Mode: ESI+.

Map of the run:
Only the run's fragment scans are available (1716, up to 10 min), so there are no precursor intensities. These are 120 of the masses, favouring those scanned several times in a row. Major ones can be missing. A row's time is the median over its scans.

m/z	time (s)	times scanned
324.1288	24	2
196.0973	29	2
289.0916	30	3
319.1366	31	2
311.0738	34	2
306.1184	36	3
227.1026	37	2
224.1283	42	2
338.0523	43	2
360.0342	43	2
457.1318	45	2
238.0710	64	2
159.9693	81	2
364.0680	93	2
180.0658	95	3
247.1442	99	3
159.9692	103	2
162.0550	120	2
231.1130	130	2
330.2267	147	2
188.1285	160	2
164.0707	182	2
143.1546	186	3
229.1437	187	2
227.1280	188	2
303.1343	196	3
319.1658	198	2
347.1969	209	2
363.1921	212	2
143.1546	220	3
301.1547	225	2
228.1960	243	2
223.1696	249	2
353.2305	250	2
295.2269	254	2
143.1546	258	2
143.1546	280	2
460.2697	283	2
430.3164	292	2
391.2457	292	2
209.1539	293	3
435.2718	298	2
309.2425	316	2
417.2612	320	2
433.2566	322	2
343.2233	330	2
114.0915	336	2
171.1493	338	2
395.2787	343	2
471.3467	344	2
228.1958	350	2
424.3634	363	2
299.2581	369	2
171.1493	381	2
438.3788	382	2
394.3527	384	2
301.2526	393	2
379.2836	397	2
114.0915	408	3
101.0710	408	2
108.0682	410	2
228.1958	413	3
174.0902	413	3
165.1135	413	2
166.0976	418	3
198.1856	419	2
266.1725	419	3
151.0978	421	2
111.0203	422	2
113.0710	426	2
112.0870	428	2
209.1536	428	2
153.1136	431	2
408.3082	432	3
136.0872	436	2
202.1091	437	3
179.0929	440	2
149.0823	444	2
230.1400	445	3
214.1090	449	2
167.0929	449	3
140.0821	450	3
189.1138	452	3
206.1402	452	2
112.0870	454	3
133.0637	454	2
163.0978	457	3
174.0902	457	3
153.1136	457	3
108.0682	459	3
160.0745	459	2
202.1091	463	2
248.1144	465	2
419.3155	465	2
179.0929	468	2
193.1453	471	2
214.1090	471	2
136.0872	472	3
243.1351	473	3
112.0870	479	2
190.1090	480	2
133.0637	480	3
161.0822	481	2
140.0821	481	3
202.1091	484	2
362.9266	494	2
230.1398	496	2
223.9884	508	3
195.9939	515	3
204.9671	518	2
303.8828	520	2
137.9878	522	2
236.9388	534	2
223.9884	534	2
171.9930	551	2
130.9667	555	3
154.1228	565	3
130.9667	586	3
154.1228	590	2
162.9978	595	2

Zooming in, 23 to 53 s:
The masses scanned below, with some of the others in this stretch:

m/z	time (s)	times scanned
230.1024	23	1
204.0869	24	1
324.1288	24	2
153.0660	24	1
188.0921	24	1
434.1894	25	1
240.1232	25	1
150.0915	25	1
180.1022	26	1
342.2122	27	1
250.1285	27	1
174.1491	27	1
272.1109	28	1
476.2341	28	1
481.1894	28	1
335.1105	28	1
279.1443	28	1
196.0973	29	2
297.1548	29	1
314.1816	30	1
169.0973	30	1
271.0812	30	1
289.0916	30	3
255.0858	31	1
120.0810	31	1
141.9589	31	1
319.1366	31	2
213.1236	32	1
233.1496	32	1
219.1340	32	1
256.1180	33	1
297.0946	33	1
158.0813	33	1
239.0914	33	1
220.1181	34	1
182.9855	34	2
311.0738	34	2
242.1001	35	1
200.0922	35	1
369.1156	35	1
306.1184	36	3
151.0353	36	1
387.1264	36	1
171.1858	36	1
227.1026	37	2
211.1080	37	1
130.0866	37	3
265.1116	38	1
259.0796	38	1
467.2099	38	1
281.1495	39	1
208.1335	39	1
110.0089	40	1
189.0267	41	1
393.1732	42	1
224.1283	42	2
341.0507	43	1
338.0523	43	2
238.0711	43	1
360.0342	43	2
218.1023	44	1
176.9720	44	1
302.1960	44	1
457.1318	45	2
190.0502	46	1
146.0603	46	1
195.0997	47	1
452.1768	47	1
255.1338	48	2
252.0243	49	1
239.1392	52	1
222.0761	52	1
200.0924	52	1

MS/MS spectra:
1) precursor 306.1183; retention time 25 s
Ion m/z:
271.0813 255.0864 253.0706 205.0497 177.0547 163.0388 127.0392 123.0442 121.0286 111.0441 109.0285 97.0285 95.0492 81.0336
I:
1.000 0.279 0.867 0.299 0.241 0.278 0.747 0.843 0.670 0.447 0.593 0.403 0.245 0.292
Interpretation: Composition C12H20NO8+; not identified further.
Peaks: 271.0813: C12H15O7+ (H2O + NH3 lost); 253.0706: C12H13O6+ (2 H2O + NH3 lost); 205.0497: C11H9O4+; 177.0547: C10H9O3+; 163.0388: C9H7O3+; 127.0392: C6H7O3+ (C6H13NO5 lost); 123.0442: C7H7O2+ (C5H13NO6 lost); 121.0286: C7H5O2+; 111.0441: C6H7O2+ (C6H13NO6 lost); 109.0285: C6H5O2+ (C6H15NO6 lost); 97.0285: C5H5O2+; 95.0492: C6H7O+; 81.0336: C5H5O+

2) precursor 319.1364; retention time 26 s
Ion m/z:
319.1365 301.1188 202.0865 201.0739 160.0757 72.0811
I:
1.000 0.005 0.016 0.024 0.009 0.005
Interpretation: Composition C12H24NaO8+; not identified further. This scan alone may not settle the call.

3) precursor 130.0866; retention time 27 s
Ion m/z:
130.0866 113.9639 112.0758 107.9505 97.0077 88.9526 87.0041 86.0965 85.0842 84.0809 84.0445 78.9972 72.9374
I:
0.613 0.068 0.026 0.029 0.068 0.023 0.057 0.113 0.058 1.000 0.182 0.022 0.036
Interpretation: Likely formula C6H11NO2 ([M+H]+, ion C6H12NO2+).
Possible structures for C6H11NO2 [M+H]+ (probability): 20% Pipecolic acid, O=C(O)C1CCCCN1; 4% N-Methyl-L-proline, CN1CCCC1C(=O)O; 76% something else
Peaks: 130.0866: C6H12NO2+ (precursor); 86.0965: C5H12N+ (CO2 lost); 84.0809: C5H10N+ (CH2O2 lost); 84.0445: C4H6NO+ (C2H6O lost)

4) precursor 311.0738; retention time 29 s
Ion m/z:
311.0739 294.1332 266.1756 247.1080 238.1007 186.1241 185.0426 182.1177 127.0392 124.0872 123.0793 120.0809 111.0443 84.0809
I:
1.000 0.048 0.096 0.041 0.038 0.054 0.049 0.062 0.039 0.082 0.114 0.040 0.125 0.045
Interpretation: By mass alone: 127.0392 C6H7O3+, 124.0872 C6H10N3+, 120.0809 C8H10N+, 111.0443 C6H7O2+, 84.0809 C5H10N+. Often a marker: 120.0809 (phenylalanine immonium), 84.0809 (lysine or pipecolate immonium); isomers are possible. Formula: undetermined. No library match.

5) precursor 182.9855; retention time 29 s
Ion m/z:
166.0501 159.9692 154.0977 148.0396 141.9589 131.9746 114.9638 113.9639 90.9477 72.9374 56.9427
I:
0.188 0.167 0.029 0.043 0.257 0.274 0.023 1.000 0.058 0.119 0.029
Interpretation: Reads as inorganic or metal-containing ion.

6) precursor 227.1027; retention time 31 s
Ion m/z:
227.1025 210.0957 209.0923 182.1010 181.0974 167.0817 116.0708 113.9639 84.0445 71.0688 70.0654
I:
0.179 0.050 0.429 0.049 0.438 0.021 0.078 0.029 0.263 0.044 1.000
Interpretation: Composition C10H15N2O4+; not identified further.
Peaks: 227.1025: C10H15N2O4+ (precursor); 209.0923: C10H13N2O3+ (H2O lost); 181.0974: C9H13N2O2+ (CH2O2 lost); 116.0708: C5H10NO2+ (C5H5NO2 lost); 84.0445: C4H6NO+ (C6H9NO3 lost); 70.0654: C4H8N+ (C6H7NO4 lost)

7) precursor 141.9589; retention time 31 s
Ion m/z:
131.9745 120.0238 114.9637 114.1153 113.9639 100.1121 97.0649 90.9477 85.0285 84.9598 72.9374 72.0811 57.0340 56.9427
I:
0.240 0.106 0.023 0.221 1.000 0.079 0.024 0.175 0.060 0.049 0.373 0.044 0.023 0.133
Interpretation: Reads as inorganic or metal-containing ion.

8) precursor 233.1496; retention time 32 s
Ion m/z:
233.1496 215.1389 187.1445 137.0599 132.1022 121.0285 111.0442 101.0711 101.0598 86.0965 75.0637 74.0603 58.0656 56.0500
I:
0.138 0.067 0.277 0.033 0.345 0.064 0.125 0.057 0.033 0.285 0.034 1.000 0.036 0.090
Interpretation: Likely formula C10H20N2O4 ([M+H]+, ion C10H21N2O4+). Likely class: Carboxylic acids and derivatives.
Peaks: 233.1496: C10H21N2O4+ (precursor); 215.1389: C10H19N2O3+ (H2O lost); 187.1445: C9H19N2O2+ (CH2O2 lost); 132.1022: C6H14NO2+ (C4H7NO2 lost); 121.0285: C7H5O2+; 111.0442: C6H7O2+; 101.0711: C4H9N2O+ (C6H12O3 lost); 86.0965: C5H12N+ (C5H9NO4 lost); 74.0603: C3H8NO+ (C7H13NO3 lost); 56.0500: C3H6N+ (C7H15NO4 lost)

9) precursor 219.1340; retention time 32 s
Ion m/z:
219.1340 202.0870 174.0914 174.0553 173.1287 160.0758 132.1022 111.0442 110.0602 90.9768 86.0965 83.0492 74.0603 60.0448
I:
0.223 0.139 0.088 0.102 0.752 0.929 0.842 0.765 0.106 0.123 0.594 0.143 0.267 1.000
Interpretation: [M+H]+ of C9H18N2O4; probably Serylleucine, CC(C)CC(NC(=O)C(N)CO)C(=O)O or a near isomer.
Possible structures for C9H18N2O4 [M+H]+ (probability): 43% Serylleucine, CC(C)CC(NC(=O)C(N)CO)C(=O)O; 5% Ser-Ile, CCC(C)C(NC(=O)C(N)CO)C(=O)O; 52% something else
Peaks: 219.1340: C9H19N2O4+ (precursor); 173.1287: C8H17N2O2+ (CH2O2 lost); 132.1022: C6H14NO2+ (C3H5NO2 lost); 111.0442: C6H7O2+; 110.0602: C6H8NO+; 86.0965: C5H12N+ (C4H7NO4 lost); 83.0492: C5H7O+ (C4H12N2O3 lost); 74.0603: C3H8NO+ (C6H11NO3 lost); 60.0448: C2H6NO+ (C7H13NO3 lost)

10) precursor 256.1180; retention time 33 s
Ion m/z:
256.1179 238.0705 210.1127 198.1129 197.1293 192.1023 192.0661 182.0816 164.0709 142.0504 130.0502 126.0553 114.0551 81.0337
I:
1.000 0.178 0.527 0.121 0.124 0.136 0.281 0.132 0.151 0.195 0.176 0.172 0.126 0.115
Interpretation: Likely formula C12H17NO5 ([M+H]+, ion C12H18NO5+).
Peaks: 256.1179: C12H18NO5+ (precursor); 210.1127: C11H16NO3+ (CH2O2 lost); 198.1129: C10H16NO3+ (C2H2O2 lost); 192.1023: C11H14NO2+ (CH2O2 + H2O lost); 192.0661: C10H10NO3+; 182.0816: C9H12NO3+ (C3H6O2 lost); 164.0709: C9H10NO2+ (C3H8O3 lost); 142.0504: C6H8NO3+ (C6H10O2 lost); 130.0502: C5H8NO3+ (C7H10O2 lost); 126.0553: C6H8NO2+ (C6H10O3 lost); 114.0551: C5H8NO2+ (C7H10O3 lost); 81.0337: C5H5O+ (C7H13NO4 lost)

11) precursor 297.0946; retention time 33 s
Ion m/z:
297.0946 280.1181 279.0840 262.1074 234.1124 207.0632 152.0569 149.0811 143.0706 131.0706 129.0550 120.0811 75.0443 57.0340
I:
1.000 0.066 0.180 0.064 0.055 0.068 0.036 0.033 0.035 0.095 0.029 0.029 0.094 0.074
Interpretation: Mass differences fit H2O to 279.0840. By mass alone: 149.0811 C6H13O4+, 143.0706 C7H11O3+, 131.0706 C6H11O3+, 129.0550 C6H9O3+, 120.0811 C8H10N+, 75.0443 C3H7O2+, 57.0340 C3H5O+. Often a marker: 120.0811 (phenylalanine immonium); isomers are possible. Formula: undetermined. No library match.

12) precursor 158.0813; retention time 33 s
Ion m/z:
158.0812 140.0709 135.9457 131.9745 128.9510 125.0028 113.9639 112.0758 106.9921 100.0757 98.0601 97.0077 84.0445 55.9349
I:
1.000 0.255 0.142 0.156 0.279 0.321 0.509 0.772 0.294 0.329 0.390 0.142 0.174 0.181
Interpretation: Likely formula C7H11NO3 ([M+H]+, ion C7H12NO3+).

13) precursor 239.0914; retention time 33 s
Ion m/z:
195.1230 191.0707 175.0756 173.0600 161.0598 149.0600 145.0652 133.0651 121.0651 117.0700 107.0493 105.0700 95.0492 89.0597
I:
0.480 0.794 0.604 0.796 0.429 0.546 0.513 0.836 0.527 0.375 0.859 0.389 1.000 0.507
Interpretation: Formula only (level 4): C12H14O5, [M+H]+.
Peaks: 191.0707: C11H11O3+ (CH4O2 lost); 175.0756: C11H11O2+ (CH2O2 + H2O lost); 173.0600: C11H9O2+; 161.0598: C10H9O2+ (C2H6O3 lost); 149.0600: C9H9O2+ (C3H6O3 lost); 145.0652: C10H9O+ (C2H6O4 lost); 133.0651: C9H9O+ (C3H6O4 lost); 121.0651: C8H9O+ (C4H6O4 lost); 117.0700: C9H9+ (C3H6O5 lost); 107.0493: C7H7O+ (C5H8O4 lost); 105.0700: C8H9+ (C4H6O5 lost); 95.0492: C6H7O+ (C6H8O4 lost); 89.0597: C4H9O2+ (C8H6O3 lost)

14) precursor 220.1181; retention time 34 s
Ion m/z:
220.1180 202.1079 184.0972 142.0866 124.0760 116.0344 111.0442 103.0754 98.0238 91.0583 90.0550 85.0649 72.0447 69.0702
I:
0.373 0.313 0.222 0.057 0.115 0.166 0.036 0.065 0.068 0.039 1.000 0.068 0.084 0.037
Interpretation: pantothenic acid, C9H17NO5, [M+H]+, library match (level 2). SMILES CC(C)(CO)C(O)C(=O)NCCC(=O)O Isomers are not excluded.
Peaks: 220.1180: C9H18NO5+ (precursor); 202.1079: C9H16NO4+ (H2O lost); 184.0972: C9H14NO3+ (2 H2O lost); 142.0866: C7H12NO2+ (C2H6O3 lost); 124.0760: C7H10NO+; 116.0344: C4H6NO3+ from *C(=O)NCCC(=O)O; 103.0754: C5H11O2+ from *C(O)C(C)(C)CO; 98.0238: C4H4NO2+; 90.0550: C3H8NO2+ (C6H10O3 lost); 85.0649: C5H9O+ (C4H9NO4 lost); 72.0447: C3H6NO+ (C6H12O4 lost); 69.0702: C5H9+ (C4H9NO5 lost)

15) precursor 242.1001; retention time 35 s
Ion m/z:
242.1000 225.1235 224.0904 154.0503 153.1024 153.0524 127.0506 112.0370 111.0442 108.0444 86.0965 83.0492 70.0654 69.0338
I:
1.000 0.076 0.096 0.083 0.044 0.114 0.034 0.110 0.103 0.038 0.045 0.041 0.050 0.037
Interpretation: Comes out with scan 14, and the two masses fit one molecule, C9H17NO5, as [M+H]+ there and [M+Na]+ here. [M+Na]+ of C9H17NO5; best candidate, uncertain: pantothenic acid, CC(C)(CO)C(O)C(=O)NCCC(=O)O.
Possible structures for C9H17NO5 [M+Na]+ (probability): 58% pantothenic acid, CC(C)(CO)C(O)C(=O)NCCC(=O)O; 42% something else
Peaks: 242.1000: C9H17NNaO5+ (precursor); 224.0904: C9H15NNaO4+ (H2O lost); 154.0503: C7H8NO3+; 153.0524: C6H10NaO3+ (C3H7NO2 lost); 112.0370: C3H7NNaO2+ (C6H10O3 lost); 111.0442: C6H7O2+; 108.0444: C6H6NO+; 86.0965: C5H12N+ (C4H5NaO5 lost); 83.0492: C5H7O+ (C4H10NNaO4 lost); 70.0654: C4H8N+ (C5H9NaO5 lost); 69.0338: C4H5O+ (C5H12NNaO4 lost)

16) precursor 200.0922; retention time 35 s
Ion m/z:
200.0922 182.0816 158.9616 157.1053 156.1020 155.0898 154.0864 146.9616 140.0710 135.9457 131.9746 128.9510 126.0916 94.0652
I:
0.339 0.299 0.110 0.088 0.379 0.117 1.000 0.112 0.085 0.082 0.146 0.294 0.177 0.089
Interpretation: Ion formula probably C9H14NO4+.
Peaks: 200.0922: C9H14NO4+ (precursor); 182.0816: C9H12NO3+ (H2O lost); 156.1020: C8H14NO2+ (CO2 lost); 154.0864: C8H12NO2+ (CH2O2 lost); 140.0710: C7H10NO2+ (C2H4O2 lost); 126.0916: C7H12NO+ (C2H2O3 lost); 94.0652: C6H8N+ (C3H6O4 lost)

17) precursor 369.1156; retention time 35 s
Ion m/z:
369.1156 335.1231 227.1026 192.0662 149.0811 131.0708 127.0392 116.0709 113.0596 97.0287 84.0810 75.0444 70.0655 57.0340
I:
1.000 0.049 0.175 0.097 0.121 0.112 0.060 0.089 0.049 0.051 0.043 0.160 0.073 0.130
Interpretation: By mass alone: 149.0811 C6H13O4+, 131.0708 C6H11O3+, 127.0392 C6H7O3+, 116.0709 C5H10NO2+, 113.0596 C6H9O2+, 97.0287 C5H5O2+, 84.0810 C5H10N+, 75.0444 C3H7O2+, 70.0655 C4H8N+, 57.0340 C3H5O+. Often a marker: 84.0810 (lysine or pipecolate immonium), 70.0655 (proline immonium); isomers are possible. Formula: undetermined. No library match.

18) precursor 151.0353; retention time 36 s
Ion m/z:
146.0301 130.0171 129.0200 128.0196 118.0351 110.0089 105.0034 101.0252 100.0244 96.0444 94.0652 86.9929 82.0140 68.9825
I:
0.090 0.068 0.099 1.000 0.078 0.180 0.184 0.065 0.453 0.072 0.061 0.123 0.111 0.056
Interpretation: Probably not a sample metabolite as such: magnesium adduct ion, MgC5H7N2O2+.

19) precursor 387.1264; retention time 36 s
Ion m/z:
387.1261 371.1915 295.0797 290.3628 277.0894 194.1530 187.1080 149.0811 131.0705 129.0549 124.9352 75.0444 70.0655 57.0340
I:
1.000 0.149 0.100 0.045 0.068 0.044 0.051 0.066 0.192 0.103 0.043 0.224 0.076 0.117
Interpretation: By mass alone: 149.0811 C6H13O4+, 131.0705 C6H11O3+, 129.0549 C6H9O3+, 75.0444 C3H7O2+, 70.0655 C4H8N+, 57.0340 C3H5O+. Often a marker: 70.0655 (proline immonium); isomers are possible. Formula: undetermined. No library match.

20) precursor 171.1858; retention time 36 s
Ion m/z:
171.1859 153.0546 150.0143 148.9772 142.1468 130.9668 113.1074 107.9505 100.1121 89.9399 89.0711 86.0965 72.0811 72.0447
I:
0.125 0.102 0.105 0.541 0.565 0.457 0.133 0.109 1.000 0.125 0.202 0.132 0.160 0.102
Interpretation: Likely formula C10H22N2 ([M+H]+, ion C10H23N2+).
Peaks: 171.1859: C10H23N2+ (precursor); 113.1074: C6H13N2+ (C4H10 lost); 100.1121: C6H14N+ (C4H9N lost); 86.0965: C5H12N+ (C5H11N lost); 72.0811: C4H10N+ (C6H13N lost)

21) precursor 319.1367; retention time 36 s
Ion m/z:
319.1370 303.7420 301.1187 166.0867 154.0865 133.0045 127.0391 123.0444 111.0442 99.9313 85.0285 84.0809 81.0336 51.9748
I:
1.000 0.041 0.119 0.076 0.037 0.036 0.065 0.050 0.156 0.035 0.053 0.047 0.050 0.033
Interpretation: By mass alone: 166.0867 C9H12NO2+, 154.0865 C8H12NO2+, 127.0391 C6H7O3+, 123.0444 C7H7O2+, 111.0442 C6H7O2+, 85.0285 C4H5O2+, 84.0809 C5H10N+, 81.0336 C5H5O+. Often a marker: 84.0809 (lysine or pipecolate immonium); isomers are possible. Formula: undetermined. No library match.

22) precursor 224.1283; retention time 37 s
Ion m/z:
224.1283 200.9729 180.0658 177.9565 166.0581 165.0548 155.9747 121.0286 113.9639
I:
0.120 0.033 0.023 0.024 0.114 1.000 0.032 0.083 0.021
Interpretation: Likely formula C12H18NO3 ([M]+, ion C12H18NO3+).
Possible structures for C12H18NO3 [M]+ (probability): 31% 4-Hydroxybenzoylcholine, C[N+](C)(C)CCOC(=O)c1ccc(O)cc1; 69% something else
Peaks: 224.1283: C12H18NO3+ (precursor); 165.0548: C9H9O3+ (C3H9N lost); 121.0286: C7H5O2+ (C5H13NO lost)

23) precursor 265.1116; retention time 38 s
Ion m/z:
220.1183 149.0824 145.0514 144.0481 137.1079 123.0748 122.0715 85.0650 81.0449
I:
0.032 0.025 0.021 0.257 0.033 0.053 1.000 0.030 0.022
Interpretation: Composition C12H17N4OS+; not identified further.
Peaks: 144.0481: C6H10NOS+ (C6H7N3 lost); 122.0715: C6H8N3+ (C6H9NOS lost)

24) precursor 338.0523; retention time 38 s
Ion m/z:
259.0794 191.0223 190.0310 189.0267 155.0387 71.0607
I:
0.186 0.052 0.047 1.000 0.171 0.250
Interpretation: Best structure, with high confidence: famotidine, NC(N)=Nc1nc(CSCCC(N)=NS(N)(=O)=O)cs1 (C8H15N7O2S3, [M+H]+).
Possible structures for C8H15N7O2S3 [M+H]+ (probability): 95% famotidine, NC(N)=Nc1nc(CSCCC(N)=NS(N)(=O)=O)cs1; 5% something else
Peaks: 259.0794: C8H15N6S2+ from *N=C(N)CCSCc1csc(N=C(N)N)n1; 189.0267: C5H9N4S2+ from *SCc1csc(N=C(N)N)n1; 155.0387: C5H7N4S+ from *Cc1csc(N=C(N)N)n1; 71.0607: C3H7N2+

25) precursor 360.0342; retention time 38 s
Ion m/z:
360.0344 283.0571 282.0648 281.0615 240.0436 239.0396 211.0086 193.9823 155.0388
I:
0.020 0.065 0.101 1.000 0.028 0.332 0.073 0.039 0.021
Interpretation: Comes out with scan 24, and together they fit one molecule, C8H15N7O2S3, as [M+H]+ there and [M+Na]+ here. famotidine, C8H15N7O2S3, [M+Na]+, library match (level 2). SMILES c1(N=C(N)N)nc(CSCCC(N)=NS(N)(=O)=O)cs1.
Peaks: 360.0344: C8H15N7NaO2S3+ (precursor); 281.0615: C8H14N6NaS2+ (HNO2S lost); 239.0396: C7H12N4NaS2+ (CH3N3O2S lost); 211.0086: C5H8N4NaS2+ (C3H7N3O2S lost); 193.9823: C5H5N3NaS2+ (C3H10N4O2S lost); 155.0388: C5H7N4S+ from *Cc1csc(N=C(N)N)n1

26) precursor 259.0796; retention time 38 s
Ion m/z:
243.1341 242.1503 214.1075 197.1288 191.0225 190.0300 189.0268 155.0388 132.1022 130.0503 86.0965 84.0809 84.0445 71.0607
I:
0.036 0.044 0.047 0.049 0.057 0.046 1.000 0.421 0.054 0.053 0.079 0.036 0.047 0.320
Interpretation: [M+H]+ of C8H14N6S2, probably N=C(N)CCSCc1csc(N=C(N)N)n1.
Possible structures for C8H14N6S2 [M+H]+ (probability): 70% N=C(N)CCSCc1csc(N=C(N)N)n1; 30% something else
Peaks: 189.0268: C5H9N4S2+ from *SCc1csc(N=C(N)N)n1; 155.0388: C5H7N4S+ from *Cc1csc(N=C(N)N)n1; 86.0965: C5H12N+ (C3H3N5S2 lost); 71.0607: C3H7N2+ (C5H8N4S2 lost)

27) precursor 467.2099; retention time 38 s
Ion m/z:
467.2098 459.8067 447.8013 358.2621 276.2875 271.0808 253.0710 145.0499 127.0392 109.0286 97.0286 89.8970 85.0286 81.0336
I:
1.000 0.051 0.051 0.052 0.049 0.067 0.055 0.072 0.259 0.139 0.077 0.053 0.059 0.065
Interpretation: By mass alone: 145.0499 C6H9O4+, 127.0392 C6H7O3+, 109.0286 C6H5O2+, 97.0286 C5H5O2+, 85.0286 C4H5O2+, 81.0336 C5H5O+. Ranked ion formulas (unconfirmed): C24H35O7S+, score 0.12. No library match.

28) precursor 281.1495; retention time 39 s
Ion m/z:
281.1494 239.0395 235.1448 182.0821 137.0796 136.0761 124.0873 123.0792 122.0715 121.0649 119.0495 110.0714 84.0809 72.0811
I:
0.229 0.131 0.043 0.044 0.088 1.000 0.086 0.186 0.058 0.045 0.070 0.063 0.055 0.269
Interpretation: [M+H]+ of C14H20N2O4; a weak lead is Val-Tyr, CC(C)C(N)C(=O)NC(Cc1ccc(O)cc1)C(=O)O or something close to it. Likely class: Carboxylic acids and derivatives.
Possible structures for C14H20N2O4 [M+H]+ (probability): 21% Val-Tyr, CC(C)C(N)C(=O)NC(Cc1ccc(O)cc1)C(=O)O; 5% Tyrosyl-Valine, CC(C)C(NC(=O)C(N)Cc1ccc(O)cc1)C(=O)O; 74% something else
Peaks: 281.1494: C14H21N2O4+ (precursor); 235.1448: C13H19N2O2+ (CH2O2 lost); 182.0821: C9H12NO3+ (C5H9NO lost); 136.0761: C8H10NO+ (C6H11NO3 lost); 121.0649: C8H9O+ (C6H12N2O3 lost); 119.0495: C8H7O+ (C6H14N2O3 lost); 84.0809: C5H10N+ (C9H11NO4 lost); 72.0811: C4H10N+

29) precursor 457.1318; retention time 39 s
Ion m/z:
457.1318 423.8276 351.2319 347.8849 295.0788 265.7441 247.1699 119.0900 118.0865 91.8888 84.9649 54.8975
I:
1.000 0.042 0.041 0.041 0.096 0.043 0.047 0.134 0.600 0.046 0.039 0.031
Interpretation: Ion formula probably C18H26NaO12+. This scan alone may not settle the call.

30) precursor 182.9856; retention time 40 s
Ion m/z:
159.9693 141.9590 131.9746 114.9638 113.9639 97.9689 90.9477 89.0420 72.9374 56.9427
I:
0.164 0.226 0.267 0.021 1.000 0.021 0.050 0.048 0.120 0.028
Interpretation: Reads as inorganic or metal-containing ion.

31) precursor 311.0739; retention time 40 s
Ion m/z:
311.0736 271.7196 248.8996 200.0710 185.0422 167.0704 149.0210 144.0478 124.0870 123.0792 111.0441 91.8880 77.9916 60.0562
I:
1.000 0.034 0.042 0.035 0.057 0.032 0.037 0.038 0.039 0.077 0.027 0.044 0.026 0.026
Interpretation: Ion formula probably C12H16NaO8+. This scan alone may not settle the call.
Peaks: 311.0736: C12H16NaO8+ (precursor); 185.0422: C6H10NaO5+ (C6H6O3 lost); 167.0704: C9H11O3+ (C3H5NaO5 lost); 149.0210: C6H6NaO3+ (C6H10O5 lost); 123.0792: C6H12NaO+ (C6H4O7 lost); 111.0441: C6H7O2+

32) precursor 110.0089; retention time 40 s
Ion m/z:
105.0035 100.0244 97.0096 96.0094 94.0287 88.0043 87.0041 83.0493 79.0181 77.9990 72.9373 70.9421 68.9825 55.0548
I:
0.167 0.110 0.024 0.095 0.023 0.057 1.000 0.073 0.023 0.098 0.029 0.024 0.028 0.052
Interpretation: Probably not a sample metabolite as such: magnesium adduct ion, MgC3H4NO2+.

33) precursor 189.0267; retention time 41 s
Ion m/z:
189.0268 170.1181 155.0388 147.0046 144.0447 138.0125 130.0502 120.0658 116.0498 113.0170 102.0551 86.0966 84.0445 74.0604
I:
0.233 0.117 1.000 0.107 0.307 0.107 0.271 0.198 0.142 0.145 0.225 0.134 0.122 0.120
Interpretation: Mass differences fit H2S to 155.0388. Formula: undetermined. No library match.

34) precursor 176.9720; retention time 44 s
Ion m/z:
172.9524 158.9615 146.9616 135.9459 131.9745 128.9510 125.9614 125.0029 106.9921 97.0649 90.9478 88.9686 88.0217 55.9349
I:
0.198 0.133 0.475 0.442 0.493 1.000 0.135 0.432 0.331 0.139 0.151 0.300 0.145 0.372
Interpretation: Reads as inorganic or metal-containing ion.

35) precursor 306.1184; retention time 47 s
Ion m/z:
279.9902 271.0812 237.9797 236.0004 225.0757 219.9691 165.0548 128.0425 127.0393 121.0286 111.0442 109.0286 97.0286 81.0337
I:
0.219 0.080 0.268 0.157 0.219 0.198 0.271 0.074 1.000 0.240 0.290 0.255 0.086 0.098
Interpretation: Composition C12H20NO8+; not identified further.
Peaks: 271.0812: C12H15O7+ (H2O + NH3 lost); 225.0757: C11H13O5+; 165.0548: C9H9O3+; 127.0393: C6H7O3+ (C6H13NO5 lost); 121.0286: C7H5O2+; 111.0442: C6H7O2+ (C6H13NO6 lost); 109.0286: C6H5O2+ (C6H15NO6 lost); 97.0286: C5H5O2+; 81.0337: C5H5O+

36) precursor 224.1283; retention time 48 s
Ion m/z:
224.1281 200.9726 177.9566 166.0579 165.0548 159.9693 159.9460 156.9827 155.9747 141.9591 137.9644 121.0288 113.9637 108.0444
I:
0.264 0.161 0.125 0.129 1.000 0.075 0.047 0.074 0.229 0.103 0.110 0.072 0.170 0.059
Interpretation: Composition C12H18NO3+; not identified further.

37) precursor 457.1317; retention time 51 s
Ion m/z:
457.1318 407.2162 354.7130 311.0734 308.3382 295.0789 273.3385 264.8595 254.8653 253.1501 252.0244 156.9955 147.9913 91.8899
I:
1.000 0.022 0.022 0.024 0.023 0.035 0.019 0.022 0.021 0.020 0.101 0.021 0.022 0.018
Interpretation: Ion formula probably C18H26NaO12+.

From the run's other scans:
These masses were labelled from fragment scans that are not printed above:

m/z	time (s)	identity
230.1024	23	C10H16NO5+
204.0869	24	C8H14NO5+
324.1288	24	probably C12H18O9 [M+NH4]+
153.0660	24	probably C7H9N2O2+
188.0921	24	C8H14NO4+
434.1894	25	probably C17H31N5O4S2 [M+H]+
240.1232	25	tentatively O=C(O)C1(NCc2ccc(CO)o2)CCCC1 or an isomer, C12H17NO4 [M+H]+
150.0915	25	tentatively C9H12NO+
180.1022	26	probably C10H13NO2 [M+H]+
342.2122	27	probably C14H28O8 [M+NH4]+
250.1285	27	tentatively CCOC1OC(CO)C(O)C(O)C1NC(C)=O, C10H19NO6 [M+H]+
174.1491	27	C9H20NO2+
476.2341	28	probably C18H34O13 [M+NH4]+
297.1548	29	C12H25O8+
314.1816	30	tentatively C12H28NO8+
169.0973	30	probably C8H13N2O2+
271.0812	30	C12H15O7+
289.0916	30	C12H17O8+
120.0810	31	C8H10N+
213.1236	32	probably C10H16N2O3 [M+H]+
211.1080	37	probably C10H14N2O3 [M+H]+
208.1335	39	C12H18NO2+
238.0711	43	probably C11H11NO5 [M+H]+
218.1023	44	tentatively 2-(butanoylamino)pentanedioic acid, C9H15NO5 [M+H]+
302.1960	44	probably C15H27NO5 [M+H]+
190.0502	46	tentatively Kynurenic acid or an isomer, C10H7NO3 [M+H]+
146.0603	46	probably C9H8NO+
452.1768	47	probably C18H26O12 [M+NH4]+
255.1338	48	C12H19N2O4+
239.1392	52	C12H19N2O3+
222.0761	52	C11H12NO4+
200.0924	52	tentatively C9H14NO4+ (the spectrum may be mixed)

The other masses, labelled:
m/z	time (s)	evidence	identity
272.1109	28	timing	probably [M+Na]+ of the molecule that gives 250.1285 (tentatively CCOC1OC(CO)C(O)C(O)C1NC(C)=O)
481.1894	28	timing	probably [M+Na]+ of the molecule that gives 476.2341 (C18H34O13)
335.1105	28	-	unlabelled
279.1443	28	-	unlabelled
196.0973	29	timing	probably [M+H-NH3]+ of the molecule that gives 213.1236 (C10H16N2O3)
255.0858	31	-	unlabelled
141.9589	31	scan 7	probably an inorganic or metal-containing ion
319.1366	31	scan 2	probably C12H24NaO8+
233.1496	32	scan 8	probably C10H20N2O4 [M+H]+
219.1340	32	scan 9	likely Serylleucine or an isomer, C9H18N2O4 [M+H]+
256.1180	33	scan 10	probably C12H17NO5 [M+H]+
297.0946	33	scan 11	unlabelled
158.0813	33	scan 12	probably C7H11NO3 [M+H]+
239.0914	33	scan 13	probably C12H14O5 [M+H]+
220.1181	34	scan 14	putatively pantothenic acid, C9H17NO5 [M+H]+
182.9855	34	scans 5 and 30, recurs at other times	probably an inorganic or metal-containing ion (perhaps background, or a peak's tail)
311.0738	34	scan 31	tentatively C12H16NaO8+
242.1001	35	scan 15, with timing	probably [M+Na]+ of the molecule that gives 220.1181 (putatively pantothenic acid)
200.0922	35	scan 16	tentatively C9H14NO4+
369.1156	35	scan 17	unlabelled
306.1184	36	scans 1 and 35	C12H20NO8+
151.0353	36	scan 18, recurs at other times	probably a magnesium adduct ion (perhaps background, or a peak's tail)
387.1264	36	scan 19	unlabelled
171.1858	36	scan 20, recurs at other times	probably C10H22N2 [M+H]+ (perhaps background, or a peak's tail)
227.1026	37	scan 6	C10H15N2O4+
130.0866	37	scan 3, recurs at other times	probably C6H11NO2 [M+H]+ (perhaps background, or a peak's tail)
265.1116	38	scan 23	C12H17N4OS+
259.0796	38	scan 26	likely N=C(N)CCSCc1csc(N=C(N)N)n1, C8H14N6S2 [M+H]+
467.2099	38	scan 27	unlabelled
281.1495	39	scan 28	tentatively Val-Tyr or an isomer, C14H20N2O4 [M+H]+
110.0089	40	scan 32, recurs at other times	probably a magnesium adduct ion (perhaps background, or a peak's tail)
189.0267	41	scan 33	unlabelled
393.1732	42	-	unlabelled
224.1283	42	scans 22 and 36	probably C12H18NO3 [M]+
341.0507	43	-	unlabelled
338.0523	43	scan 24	famotidine, C8H15N7O2S3 [M+H]+
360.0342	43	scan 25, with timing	probably [M+Na]+ of the molecule that gives 338.0523 (famotidine)
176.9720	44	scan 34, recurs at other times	probably an inorganic or metal-containing ion (perhaps background, or a peak's tail)
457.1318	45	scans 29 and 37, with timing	probably [M+Na]+ of the molecule that gives 452.1768 (C18H26O12)
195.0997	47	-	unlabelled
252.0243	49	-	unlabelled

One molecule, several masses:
- At 27 s, 2 masses probably come from one molecule, tentatively CCOC1OC(CO)C(O)C(O)C1NC(C)=O (C10H19NO6): 250.1285 [M+H]+ and 272.1109 [M+Na]+.
- At 28 s, 2 masses probably come from one molecule, C18H34O13: 476.2341 [M+NH4]+ and 481.1894 [M+Na]+.
- At 32 s, 2 masses probably come from one molecule, C10H16N2O3: 213.1236 [M+H]+ and 196.0973 [M+H-NH3]+.
- At 34 s, 2 masses probably come from one molecule, putatively pantothenic acid (C9H17NO5): 220.1181 [M+H]+ and 242.1001 [M+Na]+.
- At 43 s, 2 masses probably come from one molecule, famotidine (C8H15N7O2S3): 338.0523 [M+H]+ and 360.0342 [M+Na]+.
- At 47 s, 2 masses probably come from one molecule, C18H26O12: 452.1768 [M+NH4]+ and 457.1318 [M+Na]+.